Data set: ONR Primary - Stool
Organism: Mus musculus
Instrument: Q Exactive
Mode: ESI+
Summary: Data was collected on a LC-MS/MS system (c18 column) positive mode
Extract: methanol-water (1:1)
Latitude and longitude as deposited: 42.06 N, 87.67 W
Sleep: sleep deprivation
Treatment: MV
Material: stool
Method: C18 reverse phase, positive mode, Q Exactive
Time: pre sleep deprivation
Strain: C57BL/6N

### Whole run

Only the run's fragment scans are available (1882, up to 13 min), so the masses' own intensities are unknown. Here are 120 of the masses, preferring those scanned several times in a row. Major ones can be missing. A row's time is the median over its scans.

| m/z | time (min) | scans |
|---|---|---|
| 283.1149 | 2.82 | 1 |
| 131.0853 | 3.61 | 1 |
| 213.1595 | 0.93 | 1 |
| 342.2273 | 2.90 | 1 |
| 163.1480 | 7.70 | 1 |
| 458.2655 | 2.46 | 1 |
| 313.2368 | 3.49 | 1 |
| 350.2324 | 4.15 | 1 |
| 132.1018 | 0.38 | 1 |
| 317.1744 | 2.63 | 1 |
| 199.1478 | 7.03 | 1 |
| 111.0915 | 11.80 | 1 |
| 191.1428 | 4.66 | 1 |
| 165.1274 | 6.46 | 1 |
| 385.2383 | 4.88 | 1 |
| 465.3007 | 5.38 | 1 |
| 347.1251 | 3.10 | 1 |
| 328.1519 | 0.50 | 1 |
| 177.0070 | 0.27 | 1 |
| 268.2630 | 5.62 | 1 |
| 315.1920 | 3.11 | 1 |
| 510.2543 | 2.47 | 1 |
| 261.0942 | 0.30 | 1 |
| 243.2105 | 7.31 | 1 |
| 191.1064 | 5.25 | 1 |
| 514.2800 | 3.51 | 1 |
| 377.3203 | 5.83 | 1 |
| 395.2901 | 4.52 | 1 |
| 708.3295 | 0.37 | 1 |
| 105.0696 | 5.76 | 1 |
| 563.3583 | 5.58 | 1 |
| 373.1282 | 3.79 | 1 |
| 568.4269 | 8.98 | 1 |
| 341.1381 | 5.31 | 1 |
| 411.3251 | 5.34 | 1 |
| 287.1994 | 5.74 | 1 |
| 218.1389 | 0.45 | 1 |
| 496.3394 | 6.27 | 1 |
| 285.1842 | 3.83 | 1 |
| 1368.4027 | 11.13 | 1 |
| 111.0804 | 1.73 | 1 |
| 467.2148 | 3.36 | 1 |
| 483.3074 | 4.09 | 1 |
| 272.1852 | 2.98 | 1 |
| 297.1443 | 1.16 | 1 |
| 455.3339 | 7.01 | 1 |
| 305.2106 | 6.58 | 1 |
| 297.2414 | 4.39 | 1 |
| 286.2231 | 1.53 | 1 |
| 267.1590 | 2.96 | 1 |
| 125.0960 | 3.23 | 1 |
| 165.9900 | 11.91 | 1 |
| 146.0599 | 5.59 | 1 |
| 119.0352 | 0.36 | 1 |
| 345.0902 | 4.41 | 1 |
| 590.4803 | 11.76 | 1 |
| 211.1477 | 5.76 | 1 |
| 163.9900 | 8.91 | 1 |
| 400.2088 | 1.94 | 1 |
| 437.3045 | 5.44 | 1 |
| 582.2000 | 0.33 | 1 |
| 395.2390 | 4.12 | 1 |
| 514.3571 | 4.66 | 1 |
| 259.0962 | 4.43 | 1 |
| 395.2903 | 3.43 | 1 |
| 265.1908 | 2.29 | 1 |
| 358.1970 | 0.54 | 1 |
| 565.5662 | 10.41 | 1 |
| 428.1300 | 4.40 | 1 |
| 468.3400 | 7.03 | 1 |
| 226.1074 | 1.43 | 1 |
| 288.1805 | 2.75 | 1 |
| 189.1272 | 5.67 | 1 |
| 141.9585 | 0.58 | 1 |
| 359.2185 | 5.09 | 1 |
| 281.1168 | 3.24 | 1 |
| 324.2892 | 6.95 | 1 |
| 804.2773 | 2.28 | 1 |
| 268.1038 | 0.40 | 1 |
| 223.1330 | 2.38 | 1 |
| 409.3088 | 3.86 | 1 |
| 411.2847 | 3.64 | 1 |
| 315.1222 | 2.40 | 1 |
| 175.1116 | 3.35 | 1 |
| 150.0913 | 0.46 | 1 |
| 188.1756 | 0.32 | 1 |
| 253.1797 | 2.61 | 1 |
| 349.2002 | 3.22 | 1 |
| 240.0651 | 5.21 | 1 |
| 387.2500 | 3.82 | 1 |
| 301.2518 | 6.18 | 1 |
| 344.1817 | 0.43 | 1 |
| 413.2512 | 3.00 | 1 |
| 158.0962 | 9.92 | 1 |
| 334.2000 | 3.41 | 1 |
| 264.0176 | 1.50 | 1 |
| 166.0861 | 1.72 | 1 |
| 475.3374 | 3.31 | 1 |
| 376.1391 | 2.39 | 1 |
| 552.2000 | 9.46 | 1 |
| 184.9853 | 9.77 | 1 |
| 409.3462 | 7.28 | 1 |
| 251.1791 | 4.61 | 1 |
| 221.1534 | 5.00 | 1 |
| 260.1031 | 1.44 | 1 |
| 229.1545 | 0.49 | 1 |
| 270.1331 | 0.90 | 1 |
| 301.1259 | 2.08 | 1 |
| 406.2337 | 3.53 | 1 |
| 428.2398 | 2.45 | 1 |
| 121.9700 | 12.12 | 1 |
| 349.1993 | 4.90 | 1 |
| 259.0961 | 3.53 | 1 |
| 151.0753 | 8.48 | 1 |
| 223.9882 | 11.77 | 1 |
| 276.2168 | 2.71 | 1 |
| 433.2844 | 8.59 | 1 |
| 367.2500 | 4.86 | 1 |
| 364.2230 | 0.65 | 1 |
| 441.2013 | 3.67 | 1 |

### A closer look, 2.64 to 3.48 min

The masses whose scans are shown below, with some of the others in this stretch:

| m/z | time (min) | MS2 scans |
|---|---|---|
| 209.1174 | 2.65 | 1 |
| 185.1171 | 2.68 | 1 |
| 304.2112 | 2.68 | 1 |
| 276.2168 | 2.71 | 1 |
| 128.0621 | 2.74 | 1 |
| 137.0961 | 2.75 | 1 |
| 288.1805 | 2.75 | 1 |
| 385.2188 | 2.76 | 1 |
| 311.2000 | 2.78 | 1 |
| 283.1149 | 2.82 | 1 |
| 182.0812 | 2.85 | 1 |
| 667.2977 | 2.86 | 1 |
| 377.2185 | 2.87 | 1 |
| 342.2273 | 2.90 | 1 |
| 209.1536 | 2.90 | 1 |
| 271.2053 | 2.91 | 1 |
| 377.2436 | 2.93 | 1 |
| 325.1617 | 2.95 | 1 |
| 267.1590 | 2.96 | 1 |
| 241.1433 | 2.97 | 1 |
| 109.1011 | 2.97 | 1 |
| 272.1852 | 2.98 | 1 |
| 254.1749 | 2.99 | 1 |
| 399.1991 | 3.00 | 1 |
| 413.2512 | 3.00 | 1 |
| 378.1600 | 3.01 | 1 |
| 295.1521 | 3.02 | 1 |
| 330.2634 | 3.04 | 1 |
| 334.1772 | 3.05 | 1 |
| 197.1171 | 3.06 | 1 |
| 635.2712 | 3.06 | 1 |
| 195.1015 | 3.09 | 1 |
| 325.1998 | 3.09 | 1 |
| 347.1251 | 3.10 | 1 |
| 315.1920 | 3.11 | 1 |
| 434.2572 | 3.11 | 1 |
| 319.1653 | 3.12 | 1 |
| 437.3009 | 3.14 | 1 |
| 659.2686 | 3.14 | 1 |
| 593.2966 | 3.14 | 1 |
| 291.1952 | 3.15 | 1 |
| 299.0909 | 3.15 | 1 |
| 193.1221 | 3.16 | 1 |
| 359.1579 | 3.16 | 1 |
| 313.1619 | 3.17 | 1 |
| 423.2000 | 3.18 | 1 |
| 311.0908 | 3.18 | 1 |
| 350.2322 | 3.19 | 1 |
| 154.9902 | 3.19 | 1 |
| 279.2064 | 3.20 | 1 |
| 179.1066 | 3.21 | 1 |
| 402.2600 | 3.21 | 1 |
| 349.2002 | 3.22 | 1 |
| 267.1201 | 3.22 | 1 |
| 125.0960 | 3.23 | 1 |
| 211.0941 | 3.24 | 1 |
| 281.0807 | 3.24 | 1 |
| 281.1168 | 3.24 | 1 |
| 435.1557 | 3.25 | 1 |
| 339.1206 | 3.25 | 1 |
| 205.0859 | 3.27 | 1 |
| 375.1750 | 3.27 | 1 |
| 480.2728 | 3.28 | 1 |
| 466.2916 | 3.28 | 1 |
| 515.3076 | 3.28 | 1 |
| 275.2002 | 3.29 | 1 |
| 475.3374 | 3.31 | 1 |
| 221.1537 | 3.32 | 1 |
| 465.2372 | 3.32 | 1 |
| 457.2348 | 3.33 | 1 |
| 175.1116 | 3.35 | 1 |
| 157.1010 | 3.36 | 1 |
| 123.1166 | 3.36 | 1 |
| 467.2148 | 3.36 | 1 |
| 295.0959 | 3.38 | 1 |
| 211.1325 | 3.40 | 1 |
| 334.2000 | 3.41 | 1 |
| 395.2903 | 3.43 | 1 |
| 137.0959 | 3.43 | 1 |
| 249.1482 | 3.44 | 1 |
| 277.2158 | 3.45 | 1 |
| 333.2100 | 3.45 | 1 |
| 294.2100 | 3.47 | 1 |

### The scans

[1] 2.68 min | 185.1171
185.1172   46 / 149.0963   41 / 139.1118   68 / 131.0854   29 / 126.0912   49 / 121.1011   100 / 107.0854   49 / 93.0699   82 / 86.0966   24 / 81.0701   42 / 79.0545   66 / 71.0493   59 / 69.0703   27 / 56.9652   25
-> Mass differences fit 2 H2O to 149.0963, CH2O2 to 139.1118, 3 H2O to 131.0854, CH2O2 + H2O to 121.1011. Small ions: 139.1118 C9H15O+, 126.0912 C7H12NO+, 121.1011 C9H13+, 107.0854 C8H11+, 93.0699 C7H9+, 81.0701 C6H9+, 79.0545 C6H7+, 71.0493 C4H7O+, 69.0703 C5H9+. No formula scored well. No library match.

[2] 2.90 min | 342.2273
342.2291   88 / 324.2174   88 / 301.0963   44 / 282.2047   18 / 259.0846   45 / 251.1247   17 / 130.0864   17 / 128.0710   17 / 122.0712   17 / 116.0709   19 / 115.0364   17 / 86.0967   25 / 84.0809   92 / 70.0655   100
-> Composition C18H32NO5+; not identified further.
Peaks:
- 342.2291: C18H32NO5+ (precursor)
- 324.2174: C18H30NO4+
- 130.0864: C6H12NO2+
- 128.0710: C6H10NO2+
- 116.0709: C5H10NO2+
- 86.0967: C5H12N+
- 84.0809: C5H10N+
- 70.0655: C4H8N+

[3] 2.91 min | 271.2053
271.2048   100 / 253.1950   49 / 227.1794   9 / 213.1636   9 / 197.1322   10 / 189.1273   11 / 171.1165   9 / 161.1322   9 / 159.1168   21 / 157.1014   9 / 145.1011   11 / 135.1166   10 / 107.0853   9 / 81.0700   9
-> Level 2: Dehydroepiandrosterone | C19H28O2 | [M+H-H2O]+ | CC12CCC3C(CC=C4CC(O)CCC43C)C1CCC2=O. (Steroids and steroid derivatives).
Peaks:
- 271.2048: C19H27O+ (precursor)
- 253.1950: C19H25+
- 227.1794: C17H23+
- 213.1636: C16H21+
- 197.1322: C15H17+
- 189.1273: C13H17O+
- 171.1165: C13H15+
- 161.1322: C12H17+
- 159.1168: C12H15+
- 157.1014: C12H13+
- 145.1011: C11H13+
- 135.1166: C10H15+
- 107.0853: C8H11+
- 81.0700: C6H9+

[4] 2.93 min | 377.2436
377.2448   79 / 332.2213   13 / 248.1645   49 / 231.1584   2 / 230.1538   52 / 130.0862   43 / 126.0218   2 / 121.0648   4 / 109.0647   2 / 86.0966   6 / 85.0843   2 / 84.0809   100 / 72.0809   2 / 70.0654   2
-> Level 4: C21H32N2O4 | [M+H]+.
Peaks:
- 377.2448: C21H33N2O4+ (precursor)
- 332.2213: C20H30NO3+
- 248.1645: C15H22NO2+
- 230.1538: C15H20NO+
- 130.0862: C6H12NO2+
- 86.0966: C5H12N+
- 84.0809: C5H10N+

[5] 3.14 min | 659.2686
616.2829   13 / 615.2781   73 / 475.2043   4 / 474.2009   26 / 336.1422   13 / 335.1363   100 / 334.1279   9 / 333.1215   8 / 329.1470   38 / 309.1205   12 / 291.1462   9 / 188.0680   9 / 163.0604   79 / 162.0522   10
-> Tentative composition C33H40N4NaO9+. Class: Tetrapyrroles and derivatives.
Peaks:
- 615.2781: C32H40N4NaO7+
- 335.1363: C18H20N2NaO3+
- 334.1279: C17H20NO6+
- 333.1215: C18H18N2NaO3+
- 329.1470: C16H22N2NaO4+
- 309.1205: C16H18N2NaO3+
- 188.0680: C9H11NNaO2+
- 162.0522: C7H9NNaO2+

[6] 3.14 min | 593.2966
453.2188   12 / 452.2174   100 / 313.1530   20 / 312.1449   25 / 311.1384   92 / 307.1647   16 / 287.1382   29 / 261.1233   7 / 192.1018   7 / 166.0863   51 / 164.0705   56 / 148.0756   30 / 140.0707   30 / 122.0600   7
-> Ion C32H41N4O7+, likely [M+H]+ of C32H40N4O7; structure open. Class: Tetrapyrroles and derivatives.
Peaks:
- 452.2174: C25H30N3O5+
- 313.1530: C15H23NO6+•
- 312.1449: C15H22NO6+
- 311.1384: C18H19N2O3+
- 307.1647: C16H23N2O4+
- 287.1382: C16H19N2O3+
- 261.1233: C14H17N2O3+
- 192.1018: C11H14NO2+
- 166.0863: C9H12NO2+
- 164.0705: C9H10NO2+
- 148.0756: C9H10NO+
- 140.0707: C7H10NO2+
- 122.0600: C7H8NO+

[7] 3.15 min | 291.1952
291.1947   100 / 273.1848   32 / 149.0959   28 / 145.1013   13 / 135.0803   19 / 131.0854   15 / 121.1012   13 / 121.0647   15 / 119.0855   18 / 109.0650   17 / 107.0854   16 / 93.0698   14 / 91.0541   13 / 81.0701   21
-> Mass differences fit H2O to 273.1848. Small ions: 149.0959 C10H13O+, 145.1013 C11H13+, 135.0803 C9H11O+, 131.0854 C10H11+, 121.1012 C9H13+, 121.0647 C8H9O+, 119.0855 C9H11+, 109.0650 C7H9O+, 107.0854 C8H11+, 93.0698 C7H9+, 91.0541 C7H7+, 81.0701 C6H9+. No formula scored well. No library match.

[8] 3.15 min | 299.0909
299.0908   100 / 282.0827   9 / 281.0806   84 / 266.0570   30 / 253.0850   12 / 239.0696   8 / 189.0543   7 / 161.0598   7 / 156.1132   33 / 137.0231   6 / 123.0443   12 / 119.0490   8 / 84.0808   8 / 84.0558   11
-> Ion C17H15O5+, likely [M+H]+ of C17H14O5; structure open.
Peaks:
- 299.0908: C17H15O5+ (precursor)
- 281.0806: C17H13O4+
- 266.0570: C16H10O4+•
- 253.0850: C16H13O3+
- 239.0696: C15H11O3+
- 189.0543: C11H9O3+
- 161.0598: C10H9O2+
- 137.0231: C7H5O3+
- 123.0443: C7H7O2+
- 119.0490: C8H7O+

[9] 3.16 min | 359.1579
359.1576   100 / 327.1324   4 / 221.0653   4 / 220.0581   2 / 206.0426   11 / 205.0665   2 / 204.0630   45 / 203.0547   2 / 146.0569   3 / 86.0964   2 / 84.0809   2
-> Tentative composition C17H24N2NaO5+.
Peaks:
- 359.1576: C17H24N2NaO5+ (precursor)
- 327.1324: C16H20N2NaO4+
- 206.0426: C8H9NNaO4+
- 204.0630: C9H11NNaO3+
- 146.0569: C7H9NNaO+
- 86.0964: C5H12N+
- 84.0809: C5H10N+

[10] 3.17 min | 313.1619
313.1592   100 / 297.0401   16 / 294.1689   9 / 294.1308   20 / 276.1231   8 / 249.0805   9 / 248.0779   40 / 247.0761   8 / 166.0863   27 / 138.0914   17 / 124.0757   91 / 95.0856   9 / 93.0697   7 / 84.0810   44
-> Small ions: 138.0914 C8H12NO+, 124.0757 C7H10NO+, 95.0856 C7H11+, 93.0697 C7H9+, 84.0810 C5H10N+. No formula scored well. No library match.

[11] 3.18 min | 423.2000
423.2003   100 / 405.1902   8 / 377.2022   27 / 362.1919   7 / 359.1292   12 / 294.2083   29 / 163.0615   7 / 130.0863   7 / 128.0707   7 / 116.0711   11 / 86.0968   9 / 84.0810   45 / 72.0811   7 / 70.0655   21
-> Mass differences fit H2O to 405.1902. Small ions: 130.0863 C6H12NO2+, 128.0707 C6H10NO2+, 116.0711 C5H10NO2+, 86.0968 C5H12N+, 84.0810 C5H10N+, 72.0811 C4H10N+, 70.0655 C4H8N+. No formula scored well. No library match.

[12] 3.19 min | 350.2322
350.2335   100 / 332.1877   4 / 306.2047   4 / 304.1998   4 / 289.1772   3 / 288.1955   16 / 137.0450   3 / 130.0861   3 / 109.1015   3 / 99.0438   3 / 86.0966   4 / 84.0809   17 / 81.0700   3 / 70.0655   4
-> Tentative composition C20H32NO4+.
Peaks:
- 350.2335: C20H32NO4+ (precursor)
- 288.1955: C18H26NO2+
- 130.0861: C6H12NO2+
- 109.1015: C8H13+
- 99.0438: C5H7O2+
- 86.0966: C5H12N+
- 84.0809: C5H10N+
- 81.0700: C6H9+
- 70.0655: C4H8N+

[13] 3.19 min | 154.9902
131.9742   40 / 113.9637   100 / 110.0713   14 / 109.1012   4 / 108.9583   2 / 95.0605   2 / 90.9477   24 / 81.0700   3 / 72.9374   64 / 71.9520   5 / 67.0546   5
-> Reads as inorganic or metal-containing ion.

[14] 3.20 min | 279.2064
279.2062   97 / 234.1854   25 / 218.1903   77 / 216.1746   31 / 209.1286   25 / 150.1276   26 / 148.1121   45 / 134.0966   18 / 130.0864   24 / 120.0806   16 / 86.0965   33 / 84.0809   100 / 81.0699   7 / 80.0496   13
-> Tentative composition C16H27N2O2+. This scan alone may not settle the call.
Peaks:
- 279.2062: C16H27N2O2+ (precursor)
- 234.1854: C15H24NO+
- 218.1903: C15H24N+
- 216.1746: C15H22N+
- 209.1286: C11H17N2O2+
- 150.1276: C10H16N+
- 148.1121: C10H14N+
- 134.0966: C9H12N+
- 130.0864: C6H12NO2+
- 120.0806: C8H10N+
- 86.0965: C5H12N+
- 84.0809: C5H10N+
- 81.0699: C6H9+
- 80.0496: C5H6N+

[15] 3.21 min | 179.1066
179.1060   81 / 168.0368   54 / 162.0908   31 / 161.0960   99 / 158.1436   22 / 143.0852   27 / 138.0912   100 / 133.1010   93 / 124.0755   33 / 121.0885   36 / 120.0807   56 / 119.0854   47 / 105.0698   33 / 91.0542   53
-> Mass differences fit H2O to 161.0960, 2 H2O to 143.0852, CH2O2 to 133.1010, C2H4O2 to 119.0854. Small ions: 138.0912 C8H12NO+, 133.1010 C10H13+, 124.0755 C7H10NO+, 120.0807 C8H10N+, 119.0854 C9H11+, 105.0698 C8H9+, 91.0542 C7H7+. No formula scored well. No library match.

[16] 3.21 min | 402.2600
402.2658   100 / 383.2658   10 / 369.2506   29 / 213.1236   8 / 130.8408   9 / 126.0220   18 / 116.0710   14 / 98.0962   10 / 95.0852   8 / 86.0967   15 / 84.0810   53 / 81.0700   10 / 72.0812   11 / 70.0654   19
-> Small ions: 116.0710 C5H10NO2+, 98.0962 C6H12N+, 95.0852 C7H11+, 86.0967 C5H12N+, 84.0810 C5H10N+, 81.0700 C6H9+, 72.0812 C4H10N+, 70.0654 C4H8N+. No formula scored well. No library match.

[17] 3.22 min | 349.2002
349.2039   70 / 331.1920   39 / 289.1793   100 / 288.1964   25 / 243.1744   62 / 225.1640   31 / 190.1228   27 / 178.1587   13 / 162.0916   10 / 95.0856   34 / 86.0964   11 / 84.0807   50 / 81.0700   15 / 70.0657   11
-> Mass differences fit C2H4O2 to 289.1793. Small ions: 95.0856 C7H11+, 86.0964 C5H12N+, 84.0807 C5H10N+, 81.0700 C6H9+, 70.0657 C4H8N+. No formula scored well. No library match.

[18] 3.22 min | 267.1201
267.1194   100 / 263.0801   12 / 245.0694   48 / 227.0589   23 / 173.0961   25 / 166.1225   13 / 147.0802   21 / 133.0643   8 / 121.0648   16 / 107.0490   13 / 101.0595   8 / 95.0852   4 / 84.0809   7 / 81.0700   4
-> Small ions: 101.0595 C5H9O2+, 95.0852 C7H11+, 84.0809 C5H10N+, 81.0700 C6H9+. No formula scored well. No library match.

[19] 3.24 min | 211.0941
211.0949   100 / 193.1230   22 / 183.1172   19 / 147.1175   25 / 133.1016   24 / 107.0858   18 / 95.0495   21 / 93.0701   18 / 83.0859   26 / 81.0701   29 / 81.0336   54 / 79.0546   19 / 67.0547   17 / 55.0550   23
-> Small ions: 83.0859 C6H11+, 81.0701 C6H9+, 67.0547 C5H7+. No formula scored well. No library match.

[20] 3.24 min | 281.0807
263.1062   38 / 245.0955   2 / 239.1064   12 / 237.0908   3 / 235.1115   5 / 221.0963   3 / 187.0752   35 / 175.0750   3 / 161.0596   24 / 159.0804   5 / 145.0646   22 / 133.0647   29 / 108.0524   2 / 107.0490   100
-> Composition C17H13O4+; not identified further.
Peaks:
- 161.0596: C10H9O2+
- 145.0646: C10H9O+
- 133.0647: C9H9O+
- 107.0490: C7H7O+

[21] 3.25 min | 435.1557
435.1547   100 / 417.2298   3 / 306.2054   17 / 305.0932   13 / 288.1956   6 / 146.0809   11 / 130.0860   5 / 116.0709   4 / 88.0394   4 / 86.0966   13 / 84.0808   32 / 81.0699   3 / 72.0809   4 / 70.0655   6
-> Ion C19H28N2NaO6S+, likely [M+Na]+ of C19H28N2O6S; structure open. This scan alone may not settle the call.
Structure candidates for C19H28N2O6S [M+Na]+, most likely first:
- CC(C)(CO)C(O)C(=O)NCCC(=O)NCCSC(=O)C(O)c1ccccc1 (in silico): 13%
- CC(C)(CO)C(O)C(=O)NCCC(=O)NCCSC(=O)Cc1ccc(O)cc1 (in silico): 4%
- none of these: 83%
Peaks:
- 435.1547: C19H28N2NaO6S+ (precursor)
- 306.2054: C18H28NO3+
- 305.0932: C13H18N2NaO3S+
- 288.1956: C18H26NO2+
- 146.0809: C6H12NO3+
- 130.0860: C6H12NO2+
- 116.0709: C5H10NO2+
- 88.0394: C3H6NO2+
- 86.0966: C5H12N+
- 84.0808: C5H10N+
- 81.0699: C6H9+
- 72.0809: C4H10N+
- 70.0655: C4H8N+

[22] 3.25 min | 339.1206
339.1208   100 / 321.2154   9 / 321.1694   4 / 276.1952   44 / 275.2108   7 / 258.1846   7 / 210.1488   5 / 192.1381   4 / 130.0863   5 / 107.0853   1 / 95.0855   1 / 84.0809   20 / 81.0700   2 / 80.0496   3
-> Small ions: 130.0863 C6H12NO2+, 84.0809 C5H10N+, 80.0496 C5H6N+. No formula scored well. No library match.

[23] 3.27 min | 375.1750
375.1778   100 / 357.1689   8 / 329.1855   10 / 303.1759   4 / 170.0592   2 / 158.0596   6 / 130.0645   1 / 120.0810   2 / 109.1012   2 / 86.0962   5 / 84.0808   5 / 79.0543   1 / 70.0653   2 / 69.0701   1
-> Tentative composition C16H27N2O8+. The call may need more than this one scan.
Peaks:
- 375.1778: C16H27N2O8+ (precursor)
- 170.0592: C11H8NO+
- 158.0596: C10H8NO+
- 130.0645: C9H8N+
- 120.0810: C8H10N+
- 109.1012: C8H13+
- 86.0962: C5H12N+
- 84.0808: C5H10N+
- 79.0543: C6H7+
- 70.0653: C4H8N+
- 69.0701: C5H9+

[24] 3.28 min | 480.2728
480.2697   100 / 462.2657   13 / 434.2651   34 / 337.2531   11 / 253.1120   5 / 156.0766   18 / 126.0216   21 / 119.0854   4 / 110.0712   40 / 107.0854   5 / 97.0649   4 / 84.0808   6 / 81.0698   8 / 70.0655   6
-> Small ions: 156.0766 C6H10N3O2+, 119.0854 C9H11+, 110.0712 C5H8N3+, 107.0854 C8H11+, 97.0649 C6H9O+, 84.0808 C5H10N+, 81.0698 C6H9+, 70.0655 C4H8N+. No formula scored well. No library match.

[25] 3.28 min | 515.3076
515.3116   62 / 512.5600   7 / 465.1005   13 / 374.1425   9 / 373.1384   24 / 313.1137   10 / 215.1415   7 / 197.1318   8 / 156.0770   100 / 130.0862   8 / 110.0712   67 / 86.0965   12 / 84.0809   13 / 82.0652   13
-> Small ions: 130.0862 C6H12NO2+, 110.0712 C5H8N3+, 86.0965 C5H12N+, 84.0809 C5H10N+, 82.0652 C5H8N+. No formula scored well. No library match.

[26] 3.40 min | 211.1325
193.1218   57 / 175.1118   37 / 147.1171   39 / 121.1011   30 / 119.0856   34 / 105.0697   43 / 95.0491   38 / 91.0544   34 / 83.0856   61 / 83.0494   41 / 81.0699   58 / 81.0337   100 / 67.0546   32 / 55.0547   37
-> Precursor ion composition C12H19O3+; no structure assigned.
Peaks:
- 193.1218: C12H17O2+
- 175.1118: C12H15O+
- 147.1171: C11H15+
- 121.1011: C9H13+
- 119.0856: C9H11+
- 105.0697: C8H9+
- 95.0491: C6H7O+
- 91.0544: C7H7+
- 83.0856: C6H11+
- 83.0494: C5H7O+
- 81.0699: C6H9+
- 81.0337: C5H5O+
- 67.0546: C5H7+
- 55.0547: C4H7+

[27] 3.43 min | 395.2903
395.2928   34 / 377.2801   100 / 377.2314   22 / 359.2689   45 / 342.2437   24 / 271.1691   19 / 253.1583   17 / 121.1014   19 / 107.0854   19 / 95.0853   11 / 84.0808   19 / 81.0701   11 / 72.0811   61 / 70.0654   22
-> Ion C22H39N2O4+, likely [M+H]+ of C22H38N2O4; structure open.
Peaks:
- 395.2928: C22H39N2O4+ (precursor)
- 377.2801: C22H37N2O3+
- 359.2689: C22H35N2O2+
- 342.2437: C22H32NO2+
- 121.1014: C9H13+
- 107.0854: C8H11+
- 95.0853: C7H11+
- 84.0808: C5H10N+
- 81.0701: C6H9+
- 72.0811: C4H10N+
- 70.0654: C4H8N+

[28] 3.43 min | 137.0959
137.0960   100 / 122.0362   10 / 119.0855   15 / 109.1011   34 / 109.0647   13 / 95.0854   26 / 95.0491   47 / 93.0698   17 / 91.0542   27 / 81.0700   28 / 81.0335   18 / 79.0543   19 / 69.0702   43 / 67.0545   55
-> Composition C9H13O+; not identified further.
Peaks:
- 137.0960: C9H13O+ (precursor)
- 119.0855: C9H11+
- 109.1011: C8H13+
- 109.0647: C7H9O+
- 95.0854: C7H11+
- 95.0491: C6H7O+
- 93.0698: C7H9+
- 91.0542: C7H7+
- 81.0700: C6H9+
- 81.0335: C5H5O+
- 79.0543: C6H7+
- 69.0702: C5H9+
- 67.0545: C5H7+

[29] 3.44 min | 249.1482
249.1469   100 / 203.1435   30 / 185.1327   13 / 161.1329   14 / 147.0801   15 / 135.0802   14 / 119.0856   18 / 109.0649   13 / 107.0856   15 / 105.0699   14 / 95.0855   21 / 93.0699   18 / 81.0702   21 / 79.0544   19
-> Formula only (level 4): ion C15H21O3+; adduct uncertain.
Peaks:
- 249.1469: C15H21O3+ (precursor)
- 203.1435: C14H19O+
- 185.1327: C14H17+
- 161.1329: C12H17+
- 147.0801: C10H11O+
- 135.0802: C9H11O+
- 119.0856: C9H11+
- 109.0649: C7H9O+
- 107.0856: C8H11+
- 105.0699: C8H9+
- 95.0855: C7H11+
- 93.0699: C7H9+
- 81.0702: C6H9+
- 79.0544: C6H7+

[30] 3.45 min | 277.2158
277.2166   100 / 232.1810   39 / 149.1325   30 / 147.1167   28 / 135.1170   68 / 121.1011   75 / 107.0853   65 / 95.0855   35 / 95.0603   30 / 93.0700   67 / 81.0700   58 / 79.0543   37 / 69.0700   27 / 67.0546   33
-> Composition C18H29O2+; not identified further.
Peaks:
- 277.2166: C18H29O2+ (precursor)
- 149.1325: C11H17+
- 147.1167: C11H15+
- 135.1170: C10H15+
- 121.1011: C9H13+
- 107.0853: C8H11+
- 95.0855: C7H11+
- 93.0700: C7H9+
- 81.0700: C6H9+
- 79.0543: C6H7+
- 69.0700: C5H9+
- 67.0546: C5H7+

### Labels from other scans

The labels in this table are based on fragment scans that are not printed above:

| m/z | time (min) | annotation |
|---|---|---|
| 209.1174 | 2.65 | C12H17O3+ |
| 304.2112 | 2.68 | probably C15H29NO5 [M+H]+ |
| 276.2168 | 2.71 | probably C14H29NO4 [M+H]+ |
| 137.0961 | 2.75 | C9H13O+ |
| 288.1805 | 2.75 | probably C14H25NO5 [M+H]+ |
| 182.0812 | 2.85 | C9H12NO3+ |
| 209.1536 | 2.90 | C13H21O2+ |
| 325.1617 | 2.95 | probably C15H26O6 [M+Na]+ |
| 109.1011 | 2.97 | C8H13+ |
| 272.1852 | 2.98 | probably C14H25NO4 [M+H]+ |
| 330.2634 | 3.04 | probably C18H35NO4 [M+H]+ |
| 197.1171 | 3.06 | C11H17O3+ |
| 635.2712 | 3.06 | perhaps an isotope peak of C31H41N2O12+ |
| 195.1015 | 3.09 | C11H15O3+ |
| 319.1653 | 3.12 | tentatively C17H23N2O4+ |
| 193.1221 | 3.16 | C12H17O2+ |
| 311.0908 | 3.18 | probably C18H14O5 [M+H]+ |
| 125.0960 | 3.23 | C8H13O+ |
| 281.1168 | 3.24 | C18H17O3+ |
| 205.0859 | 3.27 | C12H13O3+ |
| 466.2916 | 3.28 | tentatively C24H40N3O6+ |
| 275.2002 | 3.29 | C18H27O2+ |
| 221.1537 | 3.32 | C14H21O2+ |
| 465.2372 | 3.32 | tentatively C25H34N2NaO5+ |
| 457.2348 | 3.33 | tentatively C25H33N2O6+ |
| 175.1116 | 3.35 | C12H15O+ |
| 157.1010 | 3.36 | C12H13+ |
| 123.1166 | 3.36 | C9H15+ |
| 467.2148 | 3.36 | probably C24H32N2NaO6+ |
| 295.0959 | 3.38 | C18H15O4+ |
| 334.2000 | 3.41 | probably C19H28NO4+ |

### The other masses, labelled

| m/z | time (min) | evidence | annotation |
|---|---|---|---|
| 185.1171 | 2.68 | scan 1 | unlabelled |
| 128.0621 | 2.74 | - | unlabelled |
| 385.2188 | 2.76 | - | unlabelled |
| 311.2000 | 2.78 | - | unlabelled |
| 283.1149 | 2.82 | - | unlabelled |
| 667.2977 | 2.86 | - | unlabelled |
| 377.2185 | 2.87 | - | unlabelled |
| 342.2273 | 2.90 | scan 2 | C18H32NO5+ |
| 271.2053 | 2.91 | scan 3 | putatively Dehydroepiandrosterone, C19H28O2 [M+H-H2O]+ |
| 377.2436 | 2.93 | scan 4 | probably C21H32N2O4 [M+H]+ |
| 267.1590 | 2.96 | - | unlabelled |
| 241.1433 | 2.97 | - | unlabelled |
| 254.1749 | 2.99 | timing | probably [M+H-H2O]+ of the molecule that gives 272.1852 (C14H25NO4) |
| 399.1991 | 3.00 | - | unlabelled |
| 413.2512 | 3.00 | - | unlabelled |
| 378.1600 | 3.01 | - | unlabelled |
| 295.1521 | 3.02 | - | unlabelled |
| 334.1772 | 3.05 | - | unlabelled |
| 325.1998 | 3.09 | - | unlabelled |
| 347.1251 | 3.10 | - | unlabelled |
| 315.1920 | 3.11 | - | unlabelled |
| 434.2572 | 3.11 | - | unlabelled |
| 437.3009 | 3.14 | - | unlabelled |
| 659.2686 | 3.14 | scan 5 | tentatively C33H40N4NaO9+ |
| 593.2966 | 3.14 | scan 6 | probably C32H40N4O7 [M+H]+ |
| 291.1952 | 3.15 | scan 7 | unlabelled |
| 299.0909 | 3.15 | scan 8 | probably C17H14O5 [M+H]+ |
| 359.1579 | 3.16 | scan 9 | tentatively C17H24N2NaO5+ |
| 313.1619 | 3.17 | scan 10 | unlabelled |
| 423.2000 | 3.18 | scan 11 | unlabelled |
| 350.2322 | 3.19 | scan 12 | tentatively C20H32NO4+ |
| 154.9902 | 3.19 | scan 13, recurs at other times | probably an inorganic or metal-containing ion (perhaps background, or a peak's tail) |
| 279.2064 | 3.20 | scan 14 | tentatively C16H27N2O2+ |
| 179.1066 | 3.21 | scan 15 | unlabelled |
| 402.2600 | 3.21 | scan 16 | unlabelled |
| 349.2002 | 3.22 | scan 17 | unlabelled |
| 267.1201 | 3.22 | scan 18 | unlabelled |
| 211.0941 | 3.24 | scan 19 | unlabelled |
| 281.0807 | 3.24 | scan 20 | C17H13O4+ |
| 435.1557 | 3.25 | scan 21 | probably C19H28N2O6S [M+Na]+ |
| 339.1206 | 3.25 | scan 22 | unlabelled |
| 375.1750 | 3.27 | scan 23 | tentatively C16H27N2O8+ |
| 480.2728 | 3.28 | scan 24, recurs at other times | unlabelled (perhaps background, or a peak's tail) |
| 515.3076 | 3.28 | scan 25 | unlabelled |
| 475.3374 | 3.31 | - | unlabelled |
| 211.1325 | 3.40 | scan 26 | C12H19O3+ |
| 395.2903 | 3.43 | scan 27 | probably C22H38N2O4 [M+H]+ |
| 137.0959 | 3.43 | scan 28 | C9H13O+ |
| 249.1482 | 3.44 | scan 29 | C15H21O3+ |
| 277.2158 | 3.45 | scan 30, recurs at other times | C18H29O2+ (perhaps background, or a peak's tail) |
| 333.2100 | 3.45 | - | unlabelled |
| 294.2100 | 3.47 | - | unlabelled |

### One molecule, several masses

- At 2.98 min, 2 masses probably come from one molecule, C14H25NO4: 272.1852 [M+H]+ and 254.1749 [M+H-H2O]+.